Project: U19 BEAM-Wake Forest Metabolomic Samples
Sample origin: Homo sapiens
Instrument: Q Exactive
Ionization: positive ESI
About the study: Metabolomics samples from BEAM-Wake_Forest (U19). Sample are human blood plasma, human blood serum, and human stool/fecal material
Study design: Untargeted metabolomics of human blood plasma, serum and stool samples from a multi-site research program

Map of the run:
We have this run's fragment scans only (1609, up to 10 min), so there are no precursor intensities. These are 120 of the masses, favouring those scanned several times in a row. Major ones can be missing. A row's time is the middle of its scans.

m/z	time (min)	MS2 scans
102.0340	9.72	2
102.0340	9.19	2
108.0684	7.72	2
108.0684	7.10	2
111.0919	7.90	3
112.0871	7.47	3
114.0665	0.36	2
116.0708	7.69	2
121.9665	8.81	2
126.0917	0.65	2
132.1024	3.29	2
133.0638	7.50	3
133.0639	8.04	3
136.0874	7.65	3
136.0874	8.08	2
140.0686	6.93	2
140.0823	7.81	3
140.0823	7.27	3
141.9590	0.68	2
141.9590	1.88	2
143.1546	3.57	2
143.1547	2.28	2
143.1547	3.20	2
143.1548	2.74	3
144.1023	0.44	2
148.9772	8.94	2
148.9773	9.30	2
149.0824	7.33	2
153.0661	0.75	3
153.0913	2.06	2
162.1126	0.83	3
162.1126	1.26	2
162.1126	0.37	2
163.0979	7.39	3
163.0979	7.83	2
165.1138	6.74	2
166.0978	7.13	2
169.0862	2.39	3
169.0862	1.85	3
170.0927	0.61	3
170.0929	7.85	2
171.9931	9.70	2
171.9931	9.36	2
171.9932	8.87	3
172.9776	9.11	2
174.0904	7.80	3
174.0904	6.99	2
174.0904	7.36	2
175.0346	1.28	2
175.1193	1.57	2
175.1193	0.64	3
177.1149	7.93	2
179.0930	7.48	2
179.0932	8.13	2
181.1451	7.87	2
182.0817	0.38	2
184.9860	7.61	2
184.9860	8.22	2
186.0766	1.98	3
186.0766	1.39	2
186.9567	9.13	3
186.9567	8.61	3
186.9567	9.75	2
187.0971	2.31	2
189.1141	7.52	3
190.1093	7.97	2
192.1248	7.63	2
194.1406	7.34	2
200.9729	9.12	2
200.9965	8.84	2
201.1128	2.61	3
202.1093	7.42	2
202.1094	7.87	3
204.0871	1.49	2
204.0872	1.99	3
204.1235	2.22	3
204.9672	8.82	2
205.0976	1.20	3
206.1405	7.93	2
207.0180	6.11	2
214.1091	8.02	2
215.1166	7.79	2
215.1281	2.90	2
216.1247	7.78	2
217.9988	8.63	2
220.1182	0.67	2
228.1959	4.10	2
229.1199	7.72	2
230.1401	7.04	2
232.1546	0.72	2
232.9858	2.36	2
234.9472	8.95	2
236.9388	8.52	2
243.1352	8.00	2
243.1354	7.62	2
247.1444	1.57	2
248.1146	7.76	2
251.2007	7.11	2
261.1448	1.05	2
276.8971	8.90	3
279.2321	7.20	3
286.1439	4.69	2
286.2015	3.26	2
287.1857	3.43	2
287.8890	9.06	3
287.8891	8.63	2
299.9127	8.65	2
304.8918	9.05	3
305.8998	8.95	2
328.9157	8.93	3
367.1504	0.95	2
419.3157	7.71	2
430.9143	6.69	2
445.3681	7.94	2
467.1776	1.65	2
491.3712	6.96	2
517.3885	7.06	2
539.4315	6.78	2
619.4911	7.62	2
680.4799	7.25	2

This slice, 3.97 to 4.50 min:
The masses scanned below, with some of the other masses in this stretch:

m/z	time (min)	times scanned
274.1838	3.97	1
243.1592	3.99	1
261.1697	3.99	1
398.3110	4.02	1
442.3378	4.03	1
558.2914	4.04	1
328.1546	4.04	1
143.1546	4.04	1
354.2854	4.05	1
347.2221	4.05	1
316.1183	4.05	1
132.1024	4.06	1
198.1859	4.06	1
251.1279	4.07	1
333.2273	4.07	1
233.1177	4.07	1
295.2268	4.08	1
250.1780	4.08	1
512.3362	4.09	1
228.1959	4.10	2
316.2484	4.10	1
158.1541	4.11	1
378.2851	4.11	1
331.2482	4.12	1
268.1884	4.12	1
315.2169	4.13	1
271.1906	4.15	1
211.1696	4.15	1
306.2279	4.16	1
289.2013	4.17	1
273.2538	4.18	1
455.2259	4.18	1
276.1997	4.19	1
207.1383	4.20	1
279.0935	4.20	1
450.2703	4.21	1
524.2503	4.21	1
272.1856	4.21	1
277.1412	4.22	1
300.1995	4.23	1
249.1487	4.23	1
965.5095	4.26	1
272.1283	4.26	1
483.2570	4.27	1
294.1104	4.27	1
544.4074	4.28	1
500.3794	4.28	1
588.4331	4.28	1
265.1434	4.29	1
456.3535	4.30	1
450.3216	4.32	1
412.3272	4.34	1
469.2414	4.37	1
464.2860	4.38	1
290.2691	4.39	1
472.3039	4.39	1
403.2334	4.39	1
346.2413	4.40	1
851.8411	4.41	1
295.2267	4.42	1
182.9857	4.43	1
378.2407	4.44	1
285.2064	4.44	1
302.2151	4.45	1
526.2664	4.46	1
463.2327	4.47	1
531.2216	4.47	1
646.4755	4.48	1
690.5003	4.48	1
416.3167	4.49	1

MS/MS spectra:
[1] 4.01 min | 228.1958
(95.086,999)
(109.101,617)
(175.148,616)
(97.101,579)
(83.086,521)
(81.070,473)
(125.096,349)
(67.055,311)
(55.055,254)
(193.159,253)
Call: The ion is C13H26NO2+. Estimated probability 1.00. Likely class: Fatty Acyls.
Assigned peaks: m/z 55.055 C4H7+ | m/z 67.055 C5H7+ | m/z 81.070 C6H9+ | m/z 83.086 C6H11+ | m/z 95.086 C7H11+ | m/z 97.101 C7H13+ | m/z 109.101 C8H13+ | m/z 125.096 C8H13O+ | m/z 175.148 C13H19+ | m/z 193.159 C13H21O+

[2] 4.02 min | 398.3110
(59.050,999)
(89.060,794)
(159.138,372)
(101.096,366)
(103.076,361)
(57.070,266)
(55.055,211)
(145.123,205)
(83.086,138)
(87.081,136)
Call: Ion C19H44NO7+, likely [M+NH4]+ of C19H40O7; structure open. Estimated probability 0.98. Likely class: Organooxygen compounds.
Ranked candidates for C19H40O7 [M+NH4]+: CCCCOCCOCCOCCOCCOCCOCCOCCC (11%) | something else (89%)
Assigned peaks: m/z 55.055 C4H7+ | m/z 57.070 C4H9+ | m/z 59.050 C3H7O+ | m/z 83.086 C6H11+ | m/z 87.081 C5H11O+ | m/z 89.060 C4H9O2+ | m/z 101.096 C6H13O+ | m/z 103.076 C5H11O2+ | m/z 145.123 C8H17O2+ | m/z 159.138 C9H19O2+

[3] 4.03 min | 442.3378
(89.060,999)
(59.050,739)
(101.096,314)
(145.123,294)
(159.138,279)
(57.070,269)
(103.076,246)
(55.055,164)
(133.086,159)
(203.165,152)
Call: Ion C21H48NO8+, likely [M+NH4]+ of C21H44O8; structure open. Estimated probability 0.96. Likely class: Organooxygen compounds.
Ranked candidates for C21H44O8 [M+NH4]+: CCCCOCCOCCOCCOCCOCCOCCOCCOCCC (in silico) (7%) | CCCCOCCOCCOCCOCCOCCOCCOCCOC(C)C (5%) | something else (88%)
Assigned peaks: m/z 55.055 C4H7+ | m/z 57.070 C4H9+ | m/z 59.050 C3H7O+ | m/z 89.060 C4H9O2+ | m/z 101.096 C6H13O+ | m/z 103.076 C5H11O2+ | m/z 133.086 C6H13O3+ | m/z 145.123 C8H17O2+ | m/z 159.138 C9H19O2+ | m/z 203.165 C11H23O3+

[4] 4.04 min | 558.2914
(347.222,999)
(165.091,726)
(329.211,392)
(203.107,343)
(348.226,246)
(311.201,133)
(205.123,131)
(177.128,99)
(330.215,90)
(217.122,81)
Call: Ion C27H44NO11+, likely [M+NH4]+ of C27H40O11; structure open. Estimated probability 0.98.
Assigned peaks: m/z 165.091 C10H13O2+ | m/z 177.128 C12H17O+ | m/z 203.107 C13H15O2+ | m/z 205.123 C13H17O2+ | m/z 217.122 C14H17O2+ | m/z 329.211 C21H29O3+ | m/z 347.222 C21H31O4+

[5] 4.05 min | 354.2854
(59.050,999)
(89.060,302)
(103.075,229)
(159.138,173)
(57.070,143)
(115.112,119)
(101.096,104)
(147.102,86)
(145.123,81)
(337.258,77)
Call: Ion C17H40NO6+, likely [M+NH4]+ of C17H36O6; structure open. Estimated probability 0.97. Likely class: Organooxygen compounds.
Assigned peaks: m/z 57.070 C4H9+ | m/z 59.050 C3H7O+ | m/z 89.060 C4H9O2+ | m/z 101.096 C6H13O+ | m/z 103.075 C5H11O2+ | m/z 115.112 C7H15O+ | m/z 145.123 C8H17O2+ | m/z 147.102 C7H15O3+ | m/z 159.138 C9H19O2+ | m/z 337.258 C17H37O6+

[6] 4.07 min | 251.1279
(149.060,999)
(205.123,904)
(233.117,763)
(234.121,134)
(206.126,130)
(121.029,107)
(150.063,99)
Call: Ion C14H19O4+, likely [M+H]+ of C14H18O4; structure open. Estimated probability 0.99. Likely class: Organooxygen compounds.
Ranked candidates for C14H18O4 [M+H]+: 5-(4-ethoxyphenyl)-3-methyl-5-oxopentanoic acid, CCOc1ccc(C(=O)CC(C)CC(=O)O)cc1 (22%) | 6-(4-ethoxyphenyl)-6-oxohexanoic acid, CCOc1ccc(C(=O)CCCCC(=O)O)cc1 (17%) | something else (61%)
Assigned peaks: m/z 121.029 C7H5O2+ | m/z 149.060 C9H9O2+ | m/z 205.123 C13H17O2+ | m/z 233.117 C14H17O3+

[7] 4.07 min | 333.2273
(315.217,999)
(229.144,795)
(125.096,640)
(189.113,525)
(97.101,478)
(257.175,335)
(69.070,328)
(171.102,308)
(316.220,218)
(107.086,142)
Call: Ion C17H33O6+, likely [M+H]+ of C17H32O6; structure open. Estimated probability 0.99. Likely class: Fatty Acyls.
Assigned peaks: m/z 69.070 C5H9+ | m/z 97.101 C7H13+ | m/z 107.086 C8H11+ | m/z 125.096 C8H13O+ | m/z 171.102 C9H15O3+ | m/z 189.113 C9H17O4+ | m/z 229.144 C12H21O4+ | m/z 257.175 C14H25O4+ | m/z 315.217 C17H31O5+

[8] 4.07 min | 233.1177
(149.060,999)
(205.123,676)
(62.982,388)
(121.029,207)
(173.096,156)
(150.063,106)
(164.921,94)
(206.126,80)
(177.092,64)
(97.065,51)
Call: Appears at about the same time as scan 6, and the two masses fit one molecule, C14H18O4, as [M+H]+ there and [M+H-H2O]+ here. The ion is then C14H17O3+.
Assigned peaks: m/z 97.065 C6H9O+ | m/z 121.029 C7H5O2+ | m/z 149.060 C9H9O2+ | m/z 173.096 C12H13O+ | m/z 177.092 C11H13O2+ | m/z 205.123 C13H17O2+

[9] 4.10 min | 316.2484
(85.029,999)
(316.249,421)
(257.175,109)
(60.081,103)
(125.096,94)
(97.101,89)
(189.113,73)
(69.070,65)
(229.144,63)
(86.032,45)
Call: Level 3: CAR 10:0 | C17H33NO4 | [M+H]+.
Assigned peaks: m/z 60.081 C3H10N+ | m/z 69.070 C5H9+ | m/z 85.029 C4H5O2+ | m/z 97.101 C7H13+ | m/z 125.096 C8H13O+ | m/z 189.113 C9H17O4+ | m/z 229.144 C12H21O4+ | m/z 257.175 C14H25O4+ | m/z 316.249 C17H34NO4+ (precursor)

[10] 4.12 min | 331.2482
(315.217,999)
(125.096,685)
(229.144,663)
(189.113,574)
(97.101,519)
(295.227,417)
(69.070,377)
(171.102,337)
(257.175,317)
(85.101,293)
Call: Ion C18H35O5+, likely [M+H]+ of C18H34O5; structure open. Estimated probability 0.94.
Assigned peaks: m/z 69.070 C5H9+ | m/z 85.101 C6H13+ | m/z 97.101 C7H13+ | m/z 125.096 C8H13O+ | m/z 171.102 C9H15O3+ | m/z 189.113 C9H17O4+ | m/z 229.144 C12H21O4+ | m/z 257.175 C14H25O4+ | m/z 295.227 C18H31O3+ | m/z 315.217 C17H31O5+

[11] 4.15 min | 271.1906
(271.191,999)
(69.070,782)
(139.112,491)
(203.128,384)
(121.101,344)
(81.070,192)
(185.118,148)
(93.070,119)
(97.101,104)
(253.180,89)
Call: The ion is C15H27O4+. Estimated probability 1.00.
Assigned peaks: m/z 69.070 C5H9+ | m/z 81.070 C6H9+ | m/z 93.070 C7H9+ | m/z 97.101 C7H13+ | m/z 121.101 C9H13+ | m/z 139.112 C9H15O+ | m/z 185.118 C10H17O3+ | m/z 203.128 C10H19O4+ | m/z 253.180 C15H25O3+ | m/z 271.191 C15H27O4+ (precursor)

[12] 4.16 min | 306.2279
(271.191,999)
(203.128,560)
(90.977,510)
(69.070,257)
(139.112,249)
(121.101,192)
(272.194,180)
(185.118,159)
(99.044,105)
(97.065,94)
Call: Ion C15H32NO5+, likely [M+NH4]+ of C15H28O5; structure open. Estimated probability 0.95.
Ranked candidates for C15H28O5 [M+NH4]+: neopentyl glycol sebacate, CC(C)(CO)COC(=O)CCCCCCCCC(=O)O (44%) | something else (56%)
Assigned peaks: m/z 69.070 C5H9+ | m/z 97.065 C6H9O+ | m/z 99.044 C5H7O2+ | m/z 121.101 C9H13+ | m/z 139.112 C9H15O+ | m/z 203.128 C10H19O4+ | m/z 271.191 C15H27O4+

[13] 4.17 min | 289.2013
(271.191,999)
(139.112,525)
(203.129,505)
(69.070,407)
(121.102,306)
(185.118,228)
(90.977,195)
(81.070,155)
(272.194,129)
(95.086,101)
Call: Appears at about the same time as scan 12, and together they fit one molecule, C15H28O5, as [M+NH4]+ there and [M+H]+ here. That would make the ion C15H29O5+.
Ranked candidates for C15H28O5 [M+H]+: neopentyl glycol sebacate, CC(C)(CO)COC(=O)CCCCCCCCC(=O)O (50%) | 10-(5-hydroxypentoxy)-10-oxodecanoic acid, O=C(O)CCCCCCCCC(=O)OCCCCCO (4%) | 10-(4-hydroxypentoxy)-10-oxodecanoic acid, CC(O)CCCOC(=O)CCCCCCCCC(=O)O (4%) | something else (42%)
Assigned peaks: m/z 69.070 C5H9+ | m/z 81.070 C6H9+ | m/z 95.086 C7H11+ | m/z 121.102 C9H13+ | m/z 139.112 C9H15O+ | m/z 185.118 C10H17O3+ | m/z 203.129 C10H19O4+ | m/z 271.191 C15H27O4+

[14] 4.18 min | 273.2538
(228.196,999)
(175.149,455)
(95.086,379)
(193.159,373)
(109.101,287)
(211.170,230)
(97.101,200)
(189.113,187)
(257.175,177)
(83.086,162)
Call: Candidate ion formulas, none certain: C15H33N2O2+ 0.11. Neutral losses: C2H7N to 228.196. By mass alone: 109.101 C8H13+, 97.101 C7H13+, 95.086 C7H11+, 83.086 C6H11+.

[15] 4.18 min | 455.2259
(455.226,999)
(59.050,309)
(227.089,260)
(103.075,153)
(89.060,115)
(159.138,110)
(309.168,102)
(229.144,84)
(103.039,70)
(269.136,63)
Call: Neutral losses: C6H10O4 to 309.168. By mass alone: 159.138 C9H19O2+, 103.075 C5H11O2+, 103.039 C4H7O3+, 89.060 C4H9O2+, 59.050 C3H7O+.

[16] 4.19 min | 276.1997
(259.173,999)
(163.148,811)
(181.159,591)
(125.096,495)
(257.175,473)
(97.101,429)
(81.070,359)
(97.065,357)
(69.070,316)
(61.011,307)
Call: Best ion formula, uncertain: C14H30NO2S+. This scan alone may not settle the call. Estimated probability 0.73.
Assigned peaks: m/z 61.011 C2H5S+ | m/z 69.070 C5H9+ | m/z 81.070 C6H9+ | m/z 97.065 C6H9O+ | m/z 97.101 C7H13+ | m/z 125.096 C8H13O+ | m/z 163.148 C12H19+ | m/z 181.159 C12H21O+ | m/z 259.173 C14H27O2S+

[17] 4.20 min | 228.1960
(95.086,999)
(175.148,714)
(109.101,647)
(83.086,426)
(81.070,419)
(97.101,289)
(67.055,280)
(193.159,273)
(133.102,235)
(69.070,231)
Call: The ion is C13H26NO2+. Estimated probability 1.00. Likely class: Fatty Acyls.
Assigned peaks: m/z 67.055 C5H7+ | m/z 69.070 C5H9+ | m/z 81.070 C6H9+ | m/z 83.086 C6H11+ | m/z 95.086 C7H11+ | m/z 97.101 C7H13+ | m/z 109.101 C8H13+ | m/z 133.102 C10H13+ | m/z 175.148 C13H19+ | m/z 193.159 C13H21O+

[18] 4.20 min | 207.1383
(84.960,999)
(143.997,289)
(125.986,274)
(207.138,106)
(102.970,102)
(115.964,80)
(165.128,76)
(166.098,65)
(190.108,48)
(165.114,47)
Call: The ion is C13H19O2+. This scan alone may not settle the call. Much of the strong signal is not assigned to this ion.

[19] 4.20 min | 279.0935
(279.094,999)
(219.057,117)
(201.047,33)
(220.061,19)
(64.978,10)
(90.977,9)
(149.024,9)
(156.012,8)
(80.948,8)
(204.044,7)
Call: Best ion formula, uncertain: C18H16OP+.

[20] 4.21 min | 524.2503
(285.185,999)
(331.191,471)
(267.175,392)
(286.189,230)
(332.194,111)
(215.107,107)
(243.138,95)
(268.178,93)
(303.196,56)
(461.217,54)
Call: Ion C26H38NO10+, likely [M+NH4]+ of C26H34O10; structure open. Estimated probability 0.88. Likely class: Prenol lipids.
Assigned peaks: m/z 215.107 C14H15O2+ | m/z 243.138 C16H19O2+ | m/z 267.175 C19H23O+ | m/z 285.185 C19H25O2+ | m/z 303.196 C19H27O3+ | m/z 331.191 C20H27O4+ | m/z 461.217 C25H33O8+

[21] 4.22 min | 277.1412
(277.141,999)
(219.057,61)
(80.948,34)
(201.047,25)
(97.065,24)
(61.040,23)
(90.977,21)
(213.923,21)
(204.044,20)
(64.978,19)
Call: The ion is C14H22NaO4+. Another ion of the same compound would help confirm this.

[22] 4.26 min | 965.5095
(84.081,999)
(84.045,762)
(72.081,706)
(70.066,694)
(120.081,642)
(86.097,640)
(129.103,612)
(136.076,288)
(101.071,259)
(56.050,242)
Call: By mass alone: 136.076 C8H10NO+, 129.103 C6H13N2O+, 120.081 C8H10N+, 101.071 C4H9N2O+, 86.097 C5H12N+, 84.081 C5H10N+, 84.045 C4H6NO+, 72.081 C4H10N+, 70.066 C4H8N+, 56.050 C3H6N+.

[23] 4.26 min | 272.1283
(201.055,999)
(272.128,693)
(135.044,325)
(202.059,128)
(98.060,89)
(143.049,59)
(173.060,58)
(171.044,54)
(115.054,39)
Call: C16H17NO3, seen as [M+H]+. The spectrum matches Piperyline, O=C(C=CC=Cc1ccc2c(c1)OCO2)N1CCCC1 (MSI level 2). Class: Organoheterocyclic compounds > Benzodioxoles.
Assigned peaks: m/z 98.060 C5H8NO+ from *C(=O)N1CCCC1 | m/z 115.054 C9H7+ | m/z 135.044 C8H7O2+ | m/z 143.049 C10H7O+ | m/z 171.044 C11H7O2+ | m/z 173.060 C11H9O2+ from *C=CC=Cc1ccc2c(c1)OCO2 | m/z 201.055 C12H9O3+ from *C(=O)C=CC=Cc1ccc2c(c1)OCO2 | m/z 272.128 C16H18NO3+ (precursor)

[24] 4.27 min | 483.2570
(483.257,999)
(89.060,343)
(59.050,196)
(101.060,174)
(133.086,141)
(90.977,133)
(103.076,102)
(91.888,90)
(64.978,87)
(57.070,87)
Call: Ion C23H40NaO9+, likely [M+Na]+ of C23H40O9; structure open. Another ion of the same compound would help confirm this. Estimated probability 0.86.
Assigned peaks: m/z 57.070 C4H9+ | m/z 59.050 C3H7O+ | m/z 89.060 C4H9O2+ | m/z 101.060 C5H9O2+ | m/z 103.076 C5H11O2+ | m/z 133.086 C6H13O3+ | m/z 483.257 C23H40NaO9+ (precursor)

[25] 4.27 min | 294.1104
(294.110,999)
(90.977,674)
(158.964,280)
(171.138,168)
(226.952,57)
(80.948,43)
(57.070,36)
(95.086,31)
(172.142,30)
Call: Comes out with scan 23, and the two masses fit one molecule, C16H17NO3, as [M+H]+ there and [M+Na]+ here. That would make the ion C16H17NNaO3+.

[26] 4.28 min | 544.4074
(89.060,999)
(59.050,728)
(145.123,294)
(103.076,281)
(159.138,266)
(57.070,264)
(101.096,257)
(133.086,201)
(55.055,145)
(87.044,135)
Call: By mass alone: 159.138 C9H19O2+, 145.123 C8H17O2+, 133.086 C6H13O3+, 103.076 C5H11O2+, 101.096 C6H13O+, 89.060 C4H9O2+, 87.044 C4H7O2+, 59.050 C3H7O+, 57.070 C4H9+, 55.055 C4H7+.

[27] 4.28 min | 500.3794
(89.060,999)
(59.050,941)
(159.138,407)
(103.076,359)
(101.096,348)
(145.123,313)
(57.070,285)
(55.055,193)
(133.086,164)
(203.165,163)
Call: Tentatively CCCCOCCOCCOCCOCCOCCOCCOCCOCCOCCCC or a related isomer (C24H50O9, [M+NH4]+). Estimated probability 0.51. Likely class: Organooxygen compounds.
Ranked candidates for C24H50O9 [M+NH4]+: CCCCOCCOCCOCCOCCOCCOCCOCCOCCOCCCC (28%) | CCCCOCCOCCOCC(C)OCC(C)OCC(C)OCC(C)OCCOCCO (in silico) (3%) | something else (69%)
Assigned peaks: m/z 55.055 C4H7+ | m/z 57.070 C4H9+ | m/z 59.050 C3H7O+ | m/z 89.060 C4H9O2+ | m/z 101.096 C6H13O+ | m/z 103.076 C5H11O2+ | m/z 133.086 C6H13O3+ | m/z 145.123 C8H17O2+ | m/z 159.138 C9H19O2+ | m/z 203.165 C11H23O3+

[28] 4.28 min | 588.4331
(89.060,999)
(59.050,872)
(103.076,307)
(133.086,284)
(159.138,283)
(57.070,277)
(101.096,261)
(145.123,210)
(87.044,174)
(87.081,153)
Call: Ion C28H62NO11+, likely [M+NH4]+ of C28H58O11; structure open. Estimated probability 0.80. Likely class: Organooxygen compounds.
Ranked candidates for C28H58O11 [M+NH4]+: CCCCOCCOCCOCCOCCOCCOCCOCCOCCOCCOCCOCCCC (22%) | something else (78%)
Assigned peaks: m/z 57.070 C4H9+ | m/z 59.050 C3H7O+ | m/z 87.044 C4H7O2+ | m/z 87.081 C5H11O+ | m/z 89.060 C4H9O2+ | m/z 101.096 C6H13O+ | m/z 103.076 C5H11O2+ | m/z 133.086 C6H13O3+ | m/z 145.123 C8H17O2+ | m/z 159.138 C9H19O2+

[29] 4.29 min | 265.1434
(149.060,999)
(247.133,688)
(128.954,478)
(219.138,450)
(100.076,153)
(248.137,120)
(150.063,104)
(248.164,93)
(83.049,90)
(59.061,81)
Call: The ion is C15H21O4+. This scan alone may not settle the call. Estimated probability 0.93.
Assigned peaks: m/z 83.049 C5H7O+ | m/z 149.060 C9H9O2+ | m/z 219.138 C14H19O2+ | m/z 247.133 C15H19O3+

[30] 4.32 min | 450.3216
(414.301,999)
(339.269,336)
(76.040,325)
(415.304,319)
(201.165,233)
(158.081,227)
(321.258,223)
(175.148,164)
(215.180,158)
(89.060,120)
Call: [M+H]+ of Glycoursodeoxycholic acid (C26H43NO5); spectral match. C12CCC(C(C)CCC(=O)NCC(=O)O)C1(C)CCC1C2C(O)CC2CC(O)CCC21C. (Lipids and lipid-like molecules > Steroids and steroid derivatives).
Assigned peaks: m/z 76.040 C2H6NO2+ | m/z 158.081 C7H12NO3+ from *C(C)CCC(=O)NCC(=O)O | m/z 175.148 C13H19+ | m/z 201.165 C15H21+ | m/z 215.180 C16H23+ | m/z 321.258 C24H33+ | m/z 339.269 C24H35O+ | m/z 414.301 C26H40NO3+

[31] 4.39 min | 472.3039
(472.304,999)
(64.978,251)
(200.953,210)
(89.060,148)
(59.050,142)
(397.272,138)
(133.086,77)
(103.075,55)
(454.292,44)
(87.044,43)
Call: Appears at about the same time as scan 30, and the two masses fit one molecule, C26H43NO5, as [M+H]+ there and [M+Na]+ here. The ion is then C26H43NNaO5+.

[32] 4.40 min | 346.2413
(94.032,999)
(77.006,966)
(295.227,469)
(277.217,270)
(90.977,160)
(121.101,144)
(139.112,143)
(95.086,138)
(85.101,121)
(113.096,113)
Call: Best ion formula, uncertain: C18H36NO3S+. Estimated probability 0.53.
Assigned peaks: m/z 77.006 C2H5OS+ | m/z 85.101 C6H13+ | m/z 94.032 C2H8NOS+ | m/z 95.086 C7H11+ | m/z 113.096 C7H13O+ | m/z 121.101 C9H13+ | m/z 139.112 C9H15O+ | m/z 277.217 C18H29O2+ | m/z 295.227 C18H31O3+

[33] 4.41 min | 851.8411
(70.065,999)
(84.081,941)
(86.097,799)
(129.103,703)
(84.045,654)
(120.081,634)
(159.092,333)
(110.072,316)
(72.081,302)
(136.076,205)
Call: By mass alone: 159.092 C10H11N2+, 136.076 C8H10NO+, 129.103 C6H13N2O+, 120.081 C8H10N+, 110.072 C5H8N3+, 86.097 C5H12N+, 84.081 C5H10N+, 84.045 C4H6NO+, 72.081 C4H10N+, 70.065 C4H8N+.

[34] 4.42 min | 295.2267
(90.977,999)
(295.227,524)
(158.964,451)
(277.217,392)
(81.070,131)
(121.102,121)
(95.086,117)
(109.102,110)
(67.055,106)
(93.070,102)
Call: Ion C18H31O3+, likely [M+H]+ of C18H30O3; structure open.

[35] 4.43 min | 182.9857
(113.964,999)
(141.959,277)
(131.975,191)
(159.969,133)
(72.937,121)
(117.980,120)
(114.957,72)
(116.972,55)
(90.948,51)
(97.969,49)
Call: Likely inorganic or metal-containing ion. Estimated probability 0.80.

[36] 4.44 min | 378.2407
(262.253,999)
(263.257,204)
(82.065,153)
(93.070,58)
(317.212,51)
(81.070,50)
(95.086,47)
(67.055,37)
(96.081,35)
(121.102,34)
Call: The ion is C18H37NO5P+. Much of the strong signal is not assigned to this ion.

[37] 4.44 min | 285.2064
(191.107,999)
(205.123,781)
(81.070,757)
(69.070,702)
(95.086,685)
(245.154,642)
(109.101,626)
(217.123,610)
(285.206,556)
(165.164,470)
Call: Best ion formula, uncertain: C16H29O4+. Estimated probability 0.53.
Assigned peaks: m/z 69.070 C5H9+ | m/z 81.070 C6H9+ | m/z 95.086 C7H11+ | m/z 109.101 C8H13+ | m/z 165.164 C12H21+ | m/z 205.123 C13H17O2+ | m/z 285.206 C16H29O4+ (precursor)

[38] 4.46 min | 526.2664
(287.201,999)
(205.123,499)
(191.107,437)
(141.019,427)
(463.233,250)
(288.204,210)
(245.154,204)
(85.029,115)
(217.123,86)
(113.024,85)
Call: Ion C26H40NO10+, likely [M+NH4]+ of C26H36O10; structure open. Estimated probability 0.88. Likely class: Prenol lipids.
Assigned peaks: m/z 85.029 C4H5O2+ | m/z 113.024 C5H5O3+ | m/z 141.019 C6H5O4+ | m/z 191.107 C12H15O2+ | m/z 205.123 C13H17O2+ | m/z 217.123 C14H17O2+ | m/z 245.154 C16H21O2+ | m/z 287.201 C19H27O2+ | m/z 463.233 C25H35O8+

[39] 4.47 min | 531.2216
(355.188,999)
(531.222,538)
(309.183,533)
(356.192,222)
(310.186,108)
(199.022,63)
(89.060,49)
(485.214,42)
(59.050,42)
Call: Elutes with scan 38, and together they fit one molecule, C26H36O10, as [M+NH4]+ there and [M+Na]+ here. So this ion is probably C26H36NaO10+.
Assigned peaks: m/z 59.050 C3H7O+ | m/z 89.060 C4H9O2+ | m/z 199.022 C6H8NaO6+ | m/z 309.183 C19H26NaO2+ | m/z 355.188 C20H28NaO4+ | m/z 485.214 C25H34NaO8+ | m/z 531.222 C26H36NaO10+ (precursor)

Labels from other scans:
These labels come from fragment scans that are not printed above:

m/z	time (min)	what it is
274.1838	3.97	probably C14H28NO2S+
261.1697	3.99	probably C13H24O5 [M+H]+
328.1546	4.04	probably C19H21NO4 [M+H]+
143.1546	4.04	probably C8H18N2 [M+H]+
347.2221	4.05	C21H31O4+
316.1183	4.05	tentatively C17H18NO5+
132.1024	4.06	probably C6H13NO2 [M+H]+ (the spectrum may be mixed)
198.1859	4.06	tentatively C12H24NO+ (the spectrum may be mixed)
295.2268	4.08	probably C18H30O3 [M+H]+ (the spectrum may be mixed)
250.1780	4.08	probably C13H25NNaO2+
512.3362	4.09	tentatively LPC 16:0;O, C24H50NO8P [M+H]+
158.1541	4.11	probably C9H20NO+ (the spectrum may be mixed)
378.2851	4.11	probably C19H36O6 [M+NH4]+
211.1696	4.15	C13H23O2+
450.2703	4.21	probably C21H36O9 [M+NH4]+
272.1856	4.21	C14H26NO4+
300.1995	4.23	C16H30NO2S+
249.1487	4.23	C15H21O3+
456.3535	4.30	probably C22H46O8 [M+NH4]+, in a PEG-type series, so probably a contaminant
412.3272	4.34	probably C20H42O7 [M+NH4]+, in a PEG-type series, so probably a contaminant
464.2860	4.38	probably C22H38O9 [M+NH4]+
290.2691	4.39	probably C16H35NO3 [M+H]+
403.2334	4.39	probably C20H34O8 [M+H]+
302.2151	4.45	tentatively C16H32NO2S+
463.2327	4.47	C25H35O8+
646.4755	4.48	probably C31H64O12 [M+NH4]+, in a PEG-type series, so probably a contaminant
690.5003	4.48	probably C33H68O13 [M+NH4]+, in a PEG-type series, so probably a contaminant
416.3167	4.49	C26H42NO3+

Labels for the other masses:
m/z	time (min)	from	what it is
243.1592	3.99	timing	probably [M+H-H2O]+ of the molecule that gives 261.1697 (C13H24O5)
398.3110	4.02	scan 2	probably C19H40O7 [M+NH4]+
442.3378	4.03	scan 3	probably C21H44O8 [M+NH4]+
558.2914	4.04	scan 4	probably C27H40O11 [M+NH4]+
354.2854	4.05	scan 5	probably C17H36O6 [M+NH4]+
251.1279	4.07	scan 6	probably C14H18O4 [M+H]+
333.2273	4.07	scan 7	probably C17H32O6 [M+H]+
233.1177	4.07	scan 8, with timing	probably [M+H-H2O]+ of the molecule that gives 251.1279 (C14H18O4)
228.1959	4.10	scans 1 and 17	C13H26NO2+
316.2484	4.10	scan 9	CAR 10:0, C17H33NO4 [M+H]+
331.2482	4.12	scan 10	probably C18H34O5 [M+H]+
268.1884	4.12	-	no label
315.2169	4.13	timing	probably [M+H-H2O]+ of the molecule that gives 333.2273 (C17H32O6)
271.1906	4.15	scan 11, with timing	probably [M+H-H2O]+ of the molecule that gives 289.2013 (C15H28O5)
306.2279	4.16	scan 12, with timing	probably [M+NH4]+ of the molecule that gives 289.2013 (C15H28O5)
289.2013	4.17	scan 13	probably C15H28O5 [M+H]+
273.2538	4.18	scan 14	no label
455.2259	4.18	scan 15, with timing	probably [M+Na]+ of the molecule that gives 450.2703 (C21H36O9)
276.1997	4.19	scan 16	tentatively C14H30NO2S+
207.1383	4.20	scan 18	probably C13H19O2+ (the spectrum may be mixed)
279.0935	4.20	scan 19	tentatively C18H16OP+
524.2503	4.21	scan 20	probably C26H34O10 [M+NH4]+
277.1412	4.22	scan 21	probably C14H22NaO4+
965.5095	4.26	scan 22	no label
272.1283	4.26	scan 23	putatively Piperyline, C16H17NO3 [M+H]+
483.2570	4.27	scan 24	probably C23H40O9 [M+Na]+
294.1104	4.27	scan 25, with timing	probably [M+Na]+ of the molecule that gives 272.1283 (putatively Piperyline)
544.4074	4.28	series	likely an ethoxylated polymer, one of a series 44.026 Da apart in neutral mass
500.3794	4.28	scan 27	tentatively CCCCOCCOCCOCCOCCOCCOCCOCCOCCOCCCC or an isomer, C24H50O9 [M+NH4]+, usually a lab contaminant
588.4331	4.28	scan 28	probably C28H58O11 [M+NH4]+, in a PEG-type series, so probably a contaminant
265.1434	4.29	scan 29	probably C15H21O4+
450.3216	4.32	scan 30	putatively Glycoursodeoxycholic acid, C26H43NO5 [M+H]+
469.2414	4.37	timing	probably [M+Na]+ of the molecule that gives 464.2860 (C22H38O9)
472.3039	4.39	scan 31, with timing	probably [M+Na]+ of the molecule that gives 450.3216 (putatively Glycoursodeoxycholic acid)
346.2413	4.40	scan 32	tentatively C18H36NO3S+
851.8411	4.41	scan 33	no label
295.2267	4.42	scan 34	probably C18H30O3 [M+H]+
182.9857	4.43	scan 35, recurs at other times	probably an inorganic or metal-containing ion (perhaps background, or a peak's tail)
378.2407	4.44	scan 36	probably C18H37NO5P+ (the spectrum may be mixed)
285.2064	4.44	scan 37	tentatively C16H29O4+
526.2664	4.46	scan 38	probably C26H36O10 [M+NH4]+
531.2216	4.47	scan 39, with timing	probably [M+Na]+ of the molecule that gives 526.2664 (C26H36O10)

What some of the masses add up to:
- At 3.99 min, 2 masses probably come from one molecule, C13H24O5: 261.1697 [M+H]+ and 243.1592 [M+H-H2O]+.
- At 4.07 min, 2 masses probably come from one molecule, C14H18O4: 251.1279 [M+H]+ and 233.1177 [M+H-H2O]+.
- At 4.07 min, 2 masses probably come from one molecule, C17H32O6: 333.2273 [M+H]+ and 315.2169 [M+H-H2O]+.
- At 4.17 min, 3 masses probably come from one molecule, C15H28O5: 289.2013 [M+H]+, 306.2279 [M+NH4]+ and 271.1906 [M+H-H2O]+.
- At 4.21 min, 2 masses probably come from one molecule, C21H36O9: 450.2703 [M+NH4]+ and 455.2259 [M+Na]+.
- At 4.26 min, 2 masses probably come from one molecule, putatively Piperyline (C16H17NO3): 272.1283 [M+H]+ and 294.1104 [M+Na]+.
- At 4.32 min, 2 masses probably come from one molecule, putatively Glycoursodeoxycholic acid (C26H43NO5): 450.3216 [M+H]+ and 472.3039 [M+Na]+.
- At 4.38 min, 2 masses probably come from one molecule, C22H38O9: 464.2860 [M+NH4]+ and 469.2414 [M+Na]+.
- At 4.46 min, 2 masses probably come from one molecule, C26H36O10: 526.2664 [M+NH4]+ and 531.2216 [M+Na]+.